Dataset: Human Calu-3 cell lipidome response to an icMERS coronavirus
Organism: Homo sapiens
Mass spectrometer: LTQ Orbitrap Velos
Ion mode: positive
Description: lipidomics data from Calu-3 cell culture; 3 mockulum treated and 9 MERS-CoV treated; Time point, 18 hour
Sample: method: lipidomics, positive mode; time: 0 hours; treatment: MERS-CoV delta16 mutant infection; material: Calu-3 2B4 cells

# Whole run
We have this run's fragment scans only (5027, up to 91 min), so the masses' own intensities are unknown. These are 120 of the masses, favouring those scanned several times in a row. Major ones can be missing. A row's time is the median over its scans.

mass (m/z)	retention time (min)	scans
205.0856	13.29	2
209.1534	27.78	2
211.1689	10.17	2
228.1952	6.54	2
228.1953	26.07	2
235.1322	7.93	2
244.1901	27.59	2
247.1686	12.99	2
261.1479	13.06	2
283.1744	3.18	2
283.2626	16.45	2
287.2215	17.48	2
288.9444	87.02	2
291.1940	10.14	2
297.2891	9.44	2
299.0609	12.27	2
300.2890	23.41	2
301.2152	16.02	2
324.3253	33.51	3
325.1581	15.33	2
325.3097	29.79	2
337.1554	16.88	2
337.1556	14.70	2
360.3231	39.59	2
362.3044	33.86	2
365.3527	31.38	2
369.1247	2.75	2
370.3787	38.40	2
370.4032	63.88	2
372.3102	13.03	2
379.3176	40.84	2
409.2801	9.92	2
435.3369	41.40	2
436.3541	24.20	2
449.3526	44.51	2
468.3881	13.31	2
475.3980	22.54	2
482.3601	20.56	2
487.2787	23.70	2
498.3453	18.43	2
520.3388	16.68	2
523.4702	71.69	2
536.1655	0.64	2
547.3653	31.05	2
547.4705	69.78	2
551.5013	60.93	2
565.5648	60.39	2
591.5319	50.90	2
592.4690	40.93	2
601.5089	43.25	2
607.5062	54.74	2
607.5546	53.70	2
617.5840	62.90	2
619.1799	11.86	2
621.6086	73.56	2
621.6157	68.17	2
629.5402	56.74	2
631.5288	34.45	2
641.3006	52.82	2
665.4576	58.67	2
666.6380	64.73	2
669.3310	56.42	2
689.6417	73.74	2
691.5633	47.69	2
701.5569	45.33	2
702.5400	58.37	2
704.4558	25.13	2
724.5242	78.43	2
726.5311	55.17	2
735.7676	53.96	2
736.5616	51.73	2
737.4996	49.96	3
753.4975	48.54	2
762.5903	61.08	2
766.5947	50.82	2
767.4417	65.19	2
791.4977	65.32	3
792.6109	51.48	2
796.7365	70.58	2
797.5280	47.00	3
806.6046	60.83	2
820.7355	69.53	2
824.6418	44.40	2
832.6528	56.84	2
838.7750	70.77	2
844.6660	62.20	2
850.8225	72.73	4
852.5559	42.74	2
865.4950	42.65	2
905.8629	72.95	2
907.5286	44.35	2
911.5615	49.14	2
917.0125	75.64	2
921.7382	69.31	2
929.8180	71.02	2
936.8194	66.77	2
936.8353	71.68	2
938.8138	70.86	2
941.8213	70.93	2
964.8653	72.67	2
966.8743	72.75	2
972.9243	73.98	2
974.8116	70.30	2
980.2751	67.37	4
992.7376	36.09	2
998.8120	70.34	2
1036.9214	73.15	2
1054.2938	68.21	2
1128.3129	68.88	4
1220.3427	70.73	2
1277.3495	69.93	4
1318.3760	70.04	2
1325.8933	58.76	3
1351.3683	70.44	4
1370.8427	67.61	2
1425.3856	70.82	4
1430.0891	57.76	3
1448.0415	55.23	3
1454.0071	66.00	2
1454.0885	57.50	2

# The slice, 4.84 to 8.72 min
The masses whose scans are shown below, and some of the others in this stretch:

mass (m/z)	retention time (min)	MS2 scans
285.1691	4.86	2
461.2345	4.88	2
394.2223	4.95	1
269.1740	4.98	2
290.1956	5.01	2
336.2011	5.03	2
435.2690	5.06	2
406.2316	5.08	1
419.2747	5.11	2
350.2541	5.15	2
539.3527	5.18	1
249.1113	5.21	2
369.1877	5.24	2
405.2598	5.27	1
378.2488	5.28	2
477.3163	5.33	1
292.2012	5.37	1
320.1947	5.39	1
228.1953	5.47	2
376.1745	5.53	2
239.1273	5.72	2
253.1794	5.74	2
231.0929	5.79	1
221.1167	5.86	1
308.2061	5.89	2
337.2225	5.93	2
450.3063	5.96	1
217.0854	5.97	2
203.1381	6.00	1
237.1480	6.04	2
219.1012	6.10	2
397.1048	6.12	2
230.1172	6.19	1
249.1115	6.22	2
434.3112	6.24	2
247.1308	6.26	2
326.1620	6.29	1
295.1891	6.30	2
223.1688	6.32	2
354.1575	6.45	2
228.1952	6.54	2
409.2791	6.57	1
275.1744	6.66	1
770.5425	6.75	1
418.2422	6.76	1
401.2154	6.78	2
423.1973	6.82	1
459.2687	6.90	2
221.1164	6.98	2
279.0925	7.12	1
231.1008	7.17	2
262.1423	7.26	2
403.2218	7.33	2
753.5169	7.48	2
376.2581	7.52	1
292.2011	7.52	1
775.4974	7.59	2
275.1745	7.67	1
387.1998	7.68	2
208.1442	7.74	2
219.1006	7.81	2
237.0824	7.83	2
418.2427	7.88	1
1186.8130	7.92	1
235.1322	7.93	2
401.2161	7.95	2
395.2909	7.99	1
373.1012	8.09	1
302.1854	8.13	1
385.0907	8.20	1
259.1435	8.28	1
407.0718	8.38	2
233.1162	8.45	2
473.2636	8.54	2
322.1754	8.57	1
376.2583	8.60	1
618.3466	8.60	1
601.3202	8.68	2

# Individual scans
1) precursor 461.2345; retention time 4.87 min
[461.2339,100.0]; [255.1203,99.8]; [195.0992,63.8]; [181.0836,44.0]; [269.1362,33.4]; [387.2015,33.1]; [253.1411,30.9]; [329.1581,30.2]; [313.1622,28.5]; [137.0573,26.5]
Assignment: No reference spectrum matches. No confident formula.

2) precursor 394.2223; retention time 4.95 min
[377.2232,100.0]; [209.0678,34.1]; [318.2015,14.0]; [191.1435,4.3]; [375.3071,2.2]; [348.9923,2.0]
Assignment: Best ion formula, uncertain: C21H32NO6+. This scan alone may not settle the call.

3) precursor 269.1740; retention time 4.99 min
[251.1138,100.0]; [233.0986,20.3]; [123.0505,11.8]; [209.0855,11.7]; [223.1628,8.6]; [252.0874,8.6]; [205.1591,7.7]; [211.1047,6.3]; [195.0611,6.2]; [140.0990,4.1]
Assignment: Composition C15H25O4+; not identified further. This scan alone may not settle the call. Much of the strong signal is not assigned to this ion.

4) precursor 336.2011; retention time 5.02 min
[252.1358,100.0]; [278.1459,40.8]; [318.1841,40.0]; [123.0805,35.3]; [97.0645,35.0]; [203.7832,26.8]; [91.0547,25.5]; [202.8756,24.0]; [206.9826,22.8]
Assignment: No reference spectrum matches. No confident formula. By mass alone: 123.0805 C8H11O+, 91.0547 C7H7+. Often a marker: 91.0547 (benzyl or tropylium); isomers are possible.

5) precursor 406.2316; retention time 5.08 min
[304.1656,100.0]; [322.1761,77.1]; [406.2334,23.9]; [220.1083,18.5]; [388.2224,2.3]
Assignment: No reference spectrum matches. Formula candidates: C21H32N3O5+, score 0.54. Top candidate: [M+H]+ of C21H31N3O5. Assuming C21H32N3O5+: fragments: 322.1761 C16H24N3O4+, 304.1656 C16H22N3O3+, 220.1083 C11H14N3O2+.

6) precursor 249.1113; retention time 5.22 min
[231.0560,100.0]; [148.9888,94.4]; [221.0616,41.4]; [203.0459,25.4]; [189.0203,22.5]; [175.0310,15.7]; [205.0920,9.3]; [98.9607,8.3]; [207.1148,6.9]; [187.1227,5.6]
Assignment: Composition C14H17O4+; not identified further. This scan alone may not settle the call. Much of the strong signal is not assigned to this ion.

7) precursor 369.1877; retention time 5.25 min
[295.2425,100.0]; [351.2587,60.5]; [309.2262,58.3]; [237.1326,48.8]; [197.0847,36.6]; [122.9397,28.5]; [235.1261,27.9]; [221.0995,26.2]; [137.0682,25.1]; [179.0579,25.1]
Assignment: Best ion formula, uncertain: C17H30NaO7+. This scan alone may not settle the call. Much of the strong signal is not assigned to this ion.

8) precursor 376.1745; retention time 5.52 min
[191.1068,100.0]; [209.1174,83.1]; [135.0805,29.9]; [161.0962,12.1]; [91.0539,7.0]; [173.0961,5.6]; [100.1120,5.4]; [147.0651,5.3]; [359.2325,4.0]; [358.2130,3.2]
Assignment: C20H26NO6+; most likely C20H22O6 as [M+NH4]+. No structure assigned.
Assigned peaks: 209.1174 C12H17O3+ (loss of C8H9NO3); 191.1068 C12H15O2+ (loss of C8H11NO4); 173.0961 C12H13O+; 161.0962 C11H13O+; 147.0651 C6H11O4+; 135.0805 C9H11O+; 91.0539 C7H7+

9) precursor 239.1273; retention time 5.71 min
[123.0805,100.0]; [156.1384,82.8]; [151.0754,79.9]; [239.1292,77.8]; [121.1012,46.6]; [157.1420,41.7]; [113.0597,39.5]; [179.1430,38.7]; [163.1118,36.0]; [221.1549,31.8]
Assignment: Composition C13H19O4+; not identified further.
Assigned peaks: 239.1292 C13H19O4+ precursor; 163.1118 C11H15O+ (loss of C2H4O3); 151.0754 C9H11O2+ (loss of C4H8O2); 123.0805 C8H11O+ (loss of C5H8O3); 121.1012 C9H13+ (loss of C4H6O4); 113.0597 C6H9O2+ (loss of C7H10O2)

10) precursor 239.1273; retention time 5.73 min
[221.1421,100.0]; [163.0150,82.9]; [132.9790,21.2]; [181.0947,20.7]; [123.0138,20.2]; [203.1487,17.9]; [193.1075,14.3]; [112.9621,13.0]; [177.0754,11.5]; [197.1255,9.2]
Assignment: Composition C13H19O4+; not identified further. This scan alone may not settle the call. Much of the strong signal is not assigned to this ion.

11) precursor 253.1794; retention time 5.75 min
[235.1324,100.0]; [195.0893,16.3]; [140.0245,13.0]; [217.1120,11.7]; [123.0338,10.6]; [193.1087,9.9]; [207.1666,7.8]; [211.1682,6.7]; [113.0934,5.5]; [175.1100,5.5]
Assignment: Composition C15H25O3+; not identified further. This scan alone may not settle the call. Much of the strong signal is not assigned to this ion.

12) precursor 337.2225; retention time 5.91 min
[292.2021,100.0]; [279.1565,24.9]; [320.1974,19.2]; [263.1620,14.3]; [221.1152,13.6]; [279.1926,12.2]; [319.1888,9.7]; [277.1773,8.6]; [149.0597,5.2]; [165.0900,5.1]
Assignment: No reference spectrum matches. Formula candidates: C17H29N4O3+, score 0.89. Top candidate: [M+H]+ of C17H28N4O3. Assuming C17H29N4O3+: assigned product ions: 320.1974 C17H26N3O3+, 292.2021 C16H26N3O2+, 149.0597 C9H9O2+. Neutral losses: NH3 to 320.1974, CH3NO to 292.2021.

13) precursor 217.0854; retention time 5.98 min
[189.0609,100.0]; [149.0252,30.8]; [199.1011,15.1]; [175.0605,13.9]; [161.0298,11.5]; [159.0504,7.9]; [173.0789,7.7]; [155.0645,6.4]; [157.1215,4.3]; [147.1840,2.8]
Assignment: Best ion formula, uncertain: C13H13O3+. This scan alone may not settle the call. Much of the strong signal is not assigned to this ion.

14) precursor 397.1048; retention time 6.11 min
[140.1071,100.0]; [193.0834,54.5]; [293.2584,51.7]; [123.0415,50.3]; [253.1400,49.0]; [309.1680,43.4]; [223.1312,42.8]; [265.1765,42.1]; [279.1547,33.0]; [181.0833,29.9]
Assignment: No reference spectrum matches. No confident formula. By mass alone: 140.1071 C8H14NO+.

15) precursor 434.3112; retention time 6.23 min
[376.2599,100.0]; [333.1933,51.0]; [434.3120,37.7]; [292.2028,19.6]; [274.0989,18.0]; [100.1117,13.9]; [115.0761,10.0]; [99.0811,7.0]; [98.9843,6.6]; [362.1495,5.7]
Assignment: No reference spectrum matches. No confident formula. By mass alone: 115.0761 C6H11O2+, 100.1117 C6H14N+, 99.0811 C6H11O+.

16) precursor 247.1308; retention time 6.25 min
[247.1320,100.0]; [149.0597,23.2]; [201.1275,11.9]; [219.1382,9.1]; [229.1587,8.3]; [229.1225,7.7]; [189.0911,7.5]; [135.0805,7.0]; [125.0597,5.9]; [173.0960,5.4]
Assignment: Best ion formula, uncertain: C15H19O3+.
Assigned peaks: 247.1320 C15H19O3+ precursor; 229.1225 C15H17O2+ (loss of H2O); 219.1382 C14H19O2+ (loss of CO); 201.1275 C14H17O+ (loss of CH2O2); 189.0911 C12H13O2+ (loss of C3H6O); 173.0960 C12H13O+ (loss of C3H6O2); 149.0597 C9H9O2+ (loss of C6H10O); 135.0805 C9H11O+ (loss of C6H8O2); 125.0597 C7H9O2+ (loss of C8H10O)

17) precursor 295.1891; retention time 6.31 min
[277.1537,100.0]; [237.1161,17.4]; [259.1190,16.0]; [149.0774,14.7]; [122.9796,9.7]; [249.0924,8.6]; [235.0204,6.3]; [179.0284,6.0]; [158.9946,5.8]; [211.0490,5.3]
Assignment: Composition C17H27O4+; not identified further. This scan alone may not settle the call. Much of the strong signal is not assigned to this ion.

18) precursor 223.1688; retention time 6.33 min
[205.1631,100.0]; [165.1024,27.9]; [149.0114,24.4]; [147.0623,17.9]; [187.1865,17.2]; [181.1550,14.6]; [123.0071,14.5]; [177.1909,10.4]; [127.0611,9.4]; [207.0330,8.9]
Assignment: Composition C14H23O2+; not identified further. This scan alone may not settle the call. Much of the strong signal is not assigned to this ion.

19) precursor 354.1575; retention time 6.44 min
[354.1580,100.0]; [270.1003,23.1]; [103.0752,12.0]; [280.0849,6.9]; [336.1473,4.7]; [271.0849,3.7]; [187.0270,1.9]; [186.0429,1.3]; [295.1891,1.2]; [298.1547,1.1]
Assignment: Best ion formula, uncertain: C17H25ClN3O3+.
Assigned peaks: 354.1580 C17H25ClN3O3+ precursor; 336.1473 C17H23ClN3O2+ (loss of H2O); 280.0849 C13H15ClN3O2+ (loss of C4H10O); 271.0849 C12H16ClN2O3+ (loss of C5H9N); 270.1003 C12H17ClN3O2+ (loss of C5H8O); 187.0270 C7H8ClN2O2+ (loss of C10H17NO); 186.0429 C7H9ClN3O+ (loss of C10H16O2); 103.0752 C5H11O2+

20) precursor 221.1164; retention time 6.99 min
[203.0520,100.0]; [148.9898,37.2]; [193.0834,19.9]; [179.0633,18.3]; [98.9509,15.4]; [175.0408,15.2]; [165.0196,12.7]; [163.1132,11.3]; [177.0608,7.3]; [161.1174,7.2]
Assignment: Composition C13H17O3+; not identified further. This scan alone may not settle the call. Much of the strong signal is not assigned to this ion.

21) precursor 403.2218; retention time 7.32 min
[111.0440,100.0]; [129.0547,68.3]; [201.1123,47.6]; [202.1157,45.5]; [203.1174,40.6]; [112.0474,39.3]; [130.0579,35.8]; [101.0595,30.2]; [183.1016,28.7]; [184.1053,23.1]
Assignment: Likely magnesium adduct ion: MgC16H35N4O4S+.

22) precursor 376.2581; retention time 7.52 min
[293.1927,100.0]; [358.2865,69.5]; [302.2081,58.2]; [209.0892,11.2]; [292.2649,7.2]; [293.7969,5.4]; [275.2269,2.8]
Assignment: Best ion formula, uncertain: C21H34N3O3+. This ion alone may not settle the call.

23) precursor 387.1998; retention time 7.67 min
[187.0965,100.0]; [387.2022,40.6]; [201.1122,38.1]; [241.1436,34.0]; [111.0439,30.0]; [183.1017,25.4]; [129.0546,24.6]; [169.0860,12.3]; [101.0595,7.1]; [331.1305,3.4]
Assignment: C19H31O8+; most likely C19H30O8 as [M+H]+. No structure assigned.
Assigned peaks: 387.2022 C19H31O8+ precursor; 241.1436 C13H21O4+ (loss of C6H10O4); 201.1122 C10H17O4+ (loss of C9H14O4); 187.0965 C9H15O4+; 183.1017 C10H15O3+; 169.0860 C9H13O3+; 129.0546 C6H9O3+; 111.0439 C6H7O2+; 101.0595 C5H9O2+

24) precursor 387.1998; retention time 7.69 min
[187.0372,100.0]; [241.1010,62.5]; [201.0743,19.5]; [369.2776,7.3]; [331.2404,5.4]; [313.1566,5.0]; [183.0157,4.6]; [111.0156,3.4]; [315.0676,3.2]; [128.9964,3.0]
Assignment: Composition C19H31O8+; not identified further. This scan alone may not settle the call.

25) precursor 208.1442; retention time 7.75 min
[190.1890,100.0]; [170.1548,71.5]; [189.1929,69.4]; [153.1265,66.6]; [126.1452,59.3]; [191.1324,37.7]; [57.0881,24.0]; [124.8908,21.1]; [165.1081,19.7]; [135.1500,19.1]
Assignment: Composition C11H18N3O+; not identified further. This scan alone may not settle the call. Much of the strong signal is not assigned to this ion.

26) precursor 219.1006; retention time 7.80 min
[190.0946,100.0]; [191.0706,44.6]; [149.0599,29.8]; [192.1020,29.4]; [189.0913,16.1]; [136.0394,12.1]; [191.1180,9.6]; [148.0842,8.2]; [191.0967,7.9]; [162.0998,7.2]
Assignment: Best ion formula, uncertain: C13H15O3+. This ion alone may not settle the call.

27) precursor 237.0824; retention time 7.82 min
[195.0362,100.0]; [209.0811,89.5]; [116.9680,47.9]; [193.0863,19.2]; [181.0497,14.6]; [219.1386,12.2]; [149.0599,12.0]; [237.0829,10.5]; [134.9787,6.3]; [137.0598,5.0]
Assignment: Likely inorganic or metal-containing ion.

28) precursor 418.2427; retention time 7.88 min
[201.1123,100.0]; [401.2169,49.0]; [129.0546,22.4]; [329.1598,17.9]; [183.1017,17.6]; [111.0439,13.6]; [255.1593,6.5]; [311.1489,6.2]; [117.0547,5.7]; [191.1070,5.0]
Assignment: Composition C20H36NO8+; not identified further.
Assigned peaks: 401.2169 C20H33O8+ (loss of NH3); 329.1598 C16H25O7+ (loss of C4H11NO); 255.1593 C14H23O4+ (loss of C6H13NO4); 201.1123 C10H17O4+; 191.1070 C12H15O2+; 183.1017 C10H15O3+; 129.0546 C6H9O3+; 117.0547 C5H9O3+; 111.0439 C6H7O2+

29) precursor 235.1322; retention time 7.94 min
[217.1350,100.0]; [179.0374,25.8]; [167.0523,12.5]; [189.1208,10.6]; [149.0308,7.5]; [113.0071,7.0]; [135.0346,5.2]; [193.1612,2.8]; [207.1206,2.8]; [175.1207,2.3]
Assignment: Composition C14H19O3+; not identified further. This scan alone may not settle the call. Much of the strong signal is not assigned to this ion.

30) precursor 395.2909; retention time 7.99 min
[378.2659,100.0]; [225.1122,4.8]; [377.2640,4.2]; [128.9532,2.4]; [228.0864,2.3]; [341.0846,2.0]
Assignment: Best ion formula, uncertain: C23H35N6+. This scan alone may not settle the call.
Assigned peaks: 378.2659 C23H32N5+ (loss of NH3)

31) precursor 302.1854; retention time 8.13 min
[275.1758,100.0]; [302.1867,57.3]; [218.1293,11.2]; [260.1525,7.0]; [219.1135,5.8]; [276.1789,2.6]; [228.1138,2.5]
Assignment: C17H24N3O2+; most likely C17H23N3O2 as [M+H]+. No structure assigned.
Assigned peaks: 302.1867 C17H24N3O2+ precursor; 275.1758 C16H23N2O2+ (loss of HCN); 219.1135 C12H15N2O2+ (loss of C5H9N); 218.1293 C12H16N3O+ (loss of C5H8O)

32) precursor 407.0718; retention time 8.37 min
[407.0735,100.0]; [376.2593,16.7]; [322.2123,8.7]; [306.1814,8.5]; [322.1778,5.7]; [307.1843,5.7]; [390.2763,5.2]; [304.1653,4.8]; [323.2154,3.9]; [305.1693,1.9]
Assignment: Best ion formula, uncertain: C20H16NaO8+. This ion alone may not settle the call.

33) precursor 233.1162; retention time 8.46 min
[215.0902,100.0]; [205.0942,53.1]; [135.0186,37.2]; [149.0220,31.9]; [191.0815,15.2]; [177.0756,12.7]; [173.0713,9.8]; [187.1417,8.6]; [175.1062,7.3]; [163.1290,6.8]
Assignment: Composition C14H17O3+; not identified further. This scan alone may not settle the call. Much of the strong signal is not assigned to this ion.

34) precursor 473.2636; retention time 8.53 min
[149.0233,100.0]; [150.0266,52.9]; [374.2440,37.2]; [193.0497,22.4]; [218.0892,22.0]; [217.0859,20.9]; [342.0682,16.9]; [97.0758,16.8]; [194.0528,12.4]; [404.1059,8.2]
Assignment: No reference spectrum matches. Formula candidates: C26H37N2O6+, score 0.33. By mass alone: 97.0758 C5H9N2+.

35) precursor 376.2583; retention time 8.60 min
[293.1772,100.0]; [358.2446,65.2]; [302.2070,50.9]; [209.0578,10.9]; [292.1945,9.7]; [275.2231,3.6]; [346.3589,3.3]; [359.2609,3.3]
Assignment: Best ion formula, uncertain: C21H34N3O3+. This ion alone may not settle the call.

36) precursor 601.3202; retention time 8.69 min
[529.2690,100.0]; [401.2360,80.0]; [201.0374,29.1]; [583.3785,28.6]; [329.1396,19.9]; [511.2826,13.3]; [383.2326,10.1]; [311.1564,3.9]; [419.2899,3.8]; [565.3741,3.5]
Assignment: Composition C30H49O12+; not identified further. This scan alone may not settle the call.

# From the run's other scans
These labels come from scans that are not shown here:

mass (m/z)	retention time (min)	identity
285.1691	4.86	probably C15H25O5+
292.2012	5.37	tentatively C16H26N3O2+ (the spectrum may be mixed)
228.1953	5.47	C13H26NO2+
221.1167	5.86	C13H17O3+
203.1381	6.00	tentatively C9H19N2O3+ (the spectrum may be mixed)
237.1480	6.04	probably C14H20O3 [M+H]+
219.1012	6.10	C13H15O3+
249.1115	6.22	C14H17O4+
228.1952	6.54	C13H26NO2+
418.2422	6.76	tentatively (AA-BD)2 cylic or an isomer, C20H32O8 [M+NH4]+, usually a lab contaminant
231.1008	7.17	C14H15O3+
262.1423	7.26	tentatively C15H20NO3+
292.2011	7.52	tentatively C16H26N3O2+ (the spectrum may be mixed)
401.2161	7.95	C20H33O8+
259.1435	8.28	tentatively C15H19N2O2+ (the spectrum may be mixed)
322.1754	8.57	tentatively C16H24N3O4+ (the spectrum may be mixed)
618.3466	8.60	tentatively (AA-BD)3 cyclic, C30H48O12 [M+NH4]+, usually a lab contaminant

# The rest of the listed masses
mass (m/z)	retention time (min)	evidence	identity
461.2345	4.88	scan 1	unlabelled
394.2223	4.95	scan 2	tentatively C21H32NO6+
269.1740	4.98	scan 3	probably C15H25O4+ (the spectrum may be mixed)
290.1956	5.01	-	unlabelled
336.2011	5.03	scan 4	unlabelled
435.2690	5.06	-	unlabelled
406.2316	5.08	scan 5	unlabelled
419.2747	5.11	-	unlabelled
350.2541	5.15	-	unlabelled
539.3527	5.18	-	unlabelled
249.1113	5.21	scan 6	probably C14H17O4+ (the spectrum may be mixed)
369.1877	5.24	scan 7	tentatively C17H30NaO7+ (the spectrum may be mixed)
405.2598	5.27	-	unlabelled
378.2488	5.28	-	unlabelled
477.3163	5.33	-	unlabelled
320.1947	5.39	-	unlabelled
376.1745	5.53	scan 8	probably C20H22O6 [M+NH4]+
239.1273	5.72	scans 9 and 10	C13H19O4+
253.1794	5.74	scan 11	probably C15H25O3+ (the spectrum may be mixed)
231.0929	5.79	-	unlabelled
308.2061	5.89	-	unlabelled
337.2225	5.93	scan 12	unlabelled
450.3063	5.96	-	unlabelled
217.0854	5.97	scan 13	tentatively C13H13O3+ (the spectrum may be mixed)
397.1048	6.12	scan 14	unlabelled
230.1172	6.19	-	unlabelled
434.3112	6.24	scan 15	unlabelled
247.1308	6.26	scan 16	tentatively C15H19O3+
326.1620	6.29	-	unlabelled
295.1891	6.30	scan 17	probably C17H27O4+ (the spectrum may be mixed)
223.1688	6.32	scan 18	probably C14H23O2+ (the spectrum may be mixed)
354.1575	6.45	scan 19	tentatively C17H25ClN3O3+
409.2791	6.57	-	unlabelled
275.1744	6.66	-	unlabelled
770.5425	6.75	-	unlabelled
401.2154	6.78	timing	probably [M+H]+ of the molecule that gives 418.2422 (tentatively (AA-BD)2 cylic or an isomer), usually a lab contaminant
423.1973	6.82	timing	probably [M+Na]+ of the molecule that gives 418.2422 (tentatively (AA-BD)2 cylic or an isomer), usually a lab contaminant
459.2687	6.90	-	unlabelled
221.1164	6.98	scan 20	probably C13H17O3+ (the spectrum may be mixed)
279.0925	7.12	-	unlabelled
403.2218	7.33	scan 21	probably a magnesium adduct ion
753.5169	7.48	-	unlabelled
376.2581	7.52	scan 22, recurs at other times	tentatively C21H34N3O3+ (perhaps background, or a peak's tail)
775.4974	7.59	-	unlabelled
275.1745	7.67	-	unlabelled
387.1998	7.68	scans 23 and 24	probably C19H30O8 [M+H]+
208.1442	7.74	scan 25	probably C11H18N3O+ (the spectrum may be mixed)
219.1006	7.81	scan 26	tentatively C13H15O3+
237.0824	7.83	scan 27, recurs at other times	probably an inorganic or metal-containing ion (perhaps background, or a peak's tail)
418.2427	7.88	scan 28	C20H36NO8+
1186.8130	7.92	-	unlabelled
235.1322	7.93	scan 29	probably C14H19O3+ (the spectrum may be mixed)
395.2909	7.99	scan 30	tentatively C23H35N6+
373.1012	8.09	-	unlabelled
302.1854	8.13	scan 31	probably C17H23N3O2 [M+H]+
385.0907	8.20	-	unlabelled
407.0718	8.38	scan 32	tentatively C20H16NaO8+
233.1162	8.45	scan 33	probably C14H17O3+ (the spectrum may be mixed)
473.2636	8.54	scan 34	unlabelled
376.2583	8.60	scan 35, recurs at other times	tentatively C21H34N3O3+ (perhaps background, or a peak's tail)
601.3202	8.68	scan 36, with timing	probably [M+H]+ of the molecule that gives 618.3466 (tentatively (AA-BD)3 cyclic), usually a lab contaminant

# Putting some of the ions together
- At 6.76 min, 3 masses probably come from one molecule, tentatively (AA-BD)2 cylic or an isomer (C20H32O8), usually a lab contaminant: 418.2422 [M+NH4]+, 401.2154 [M+H]+ and 423.1973 [M+Na]+.
- At 8.60 min, 2 masses probably come from one molecule, tentatively (AA-BD)3 cyclic (C30H48O12), usually a lab contaminant: 618.3466 [M+NH4]+ and 601.3202 [M+H]+.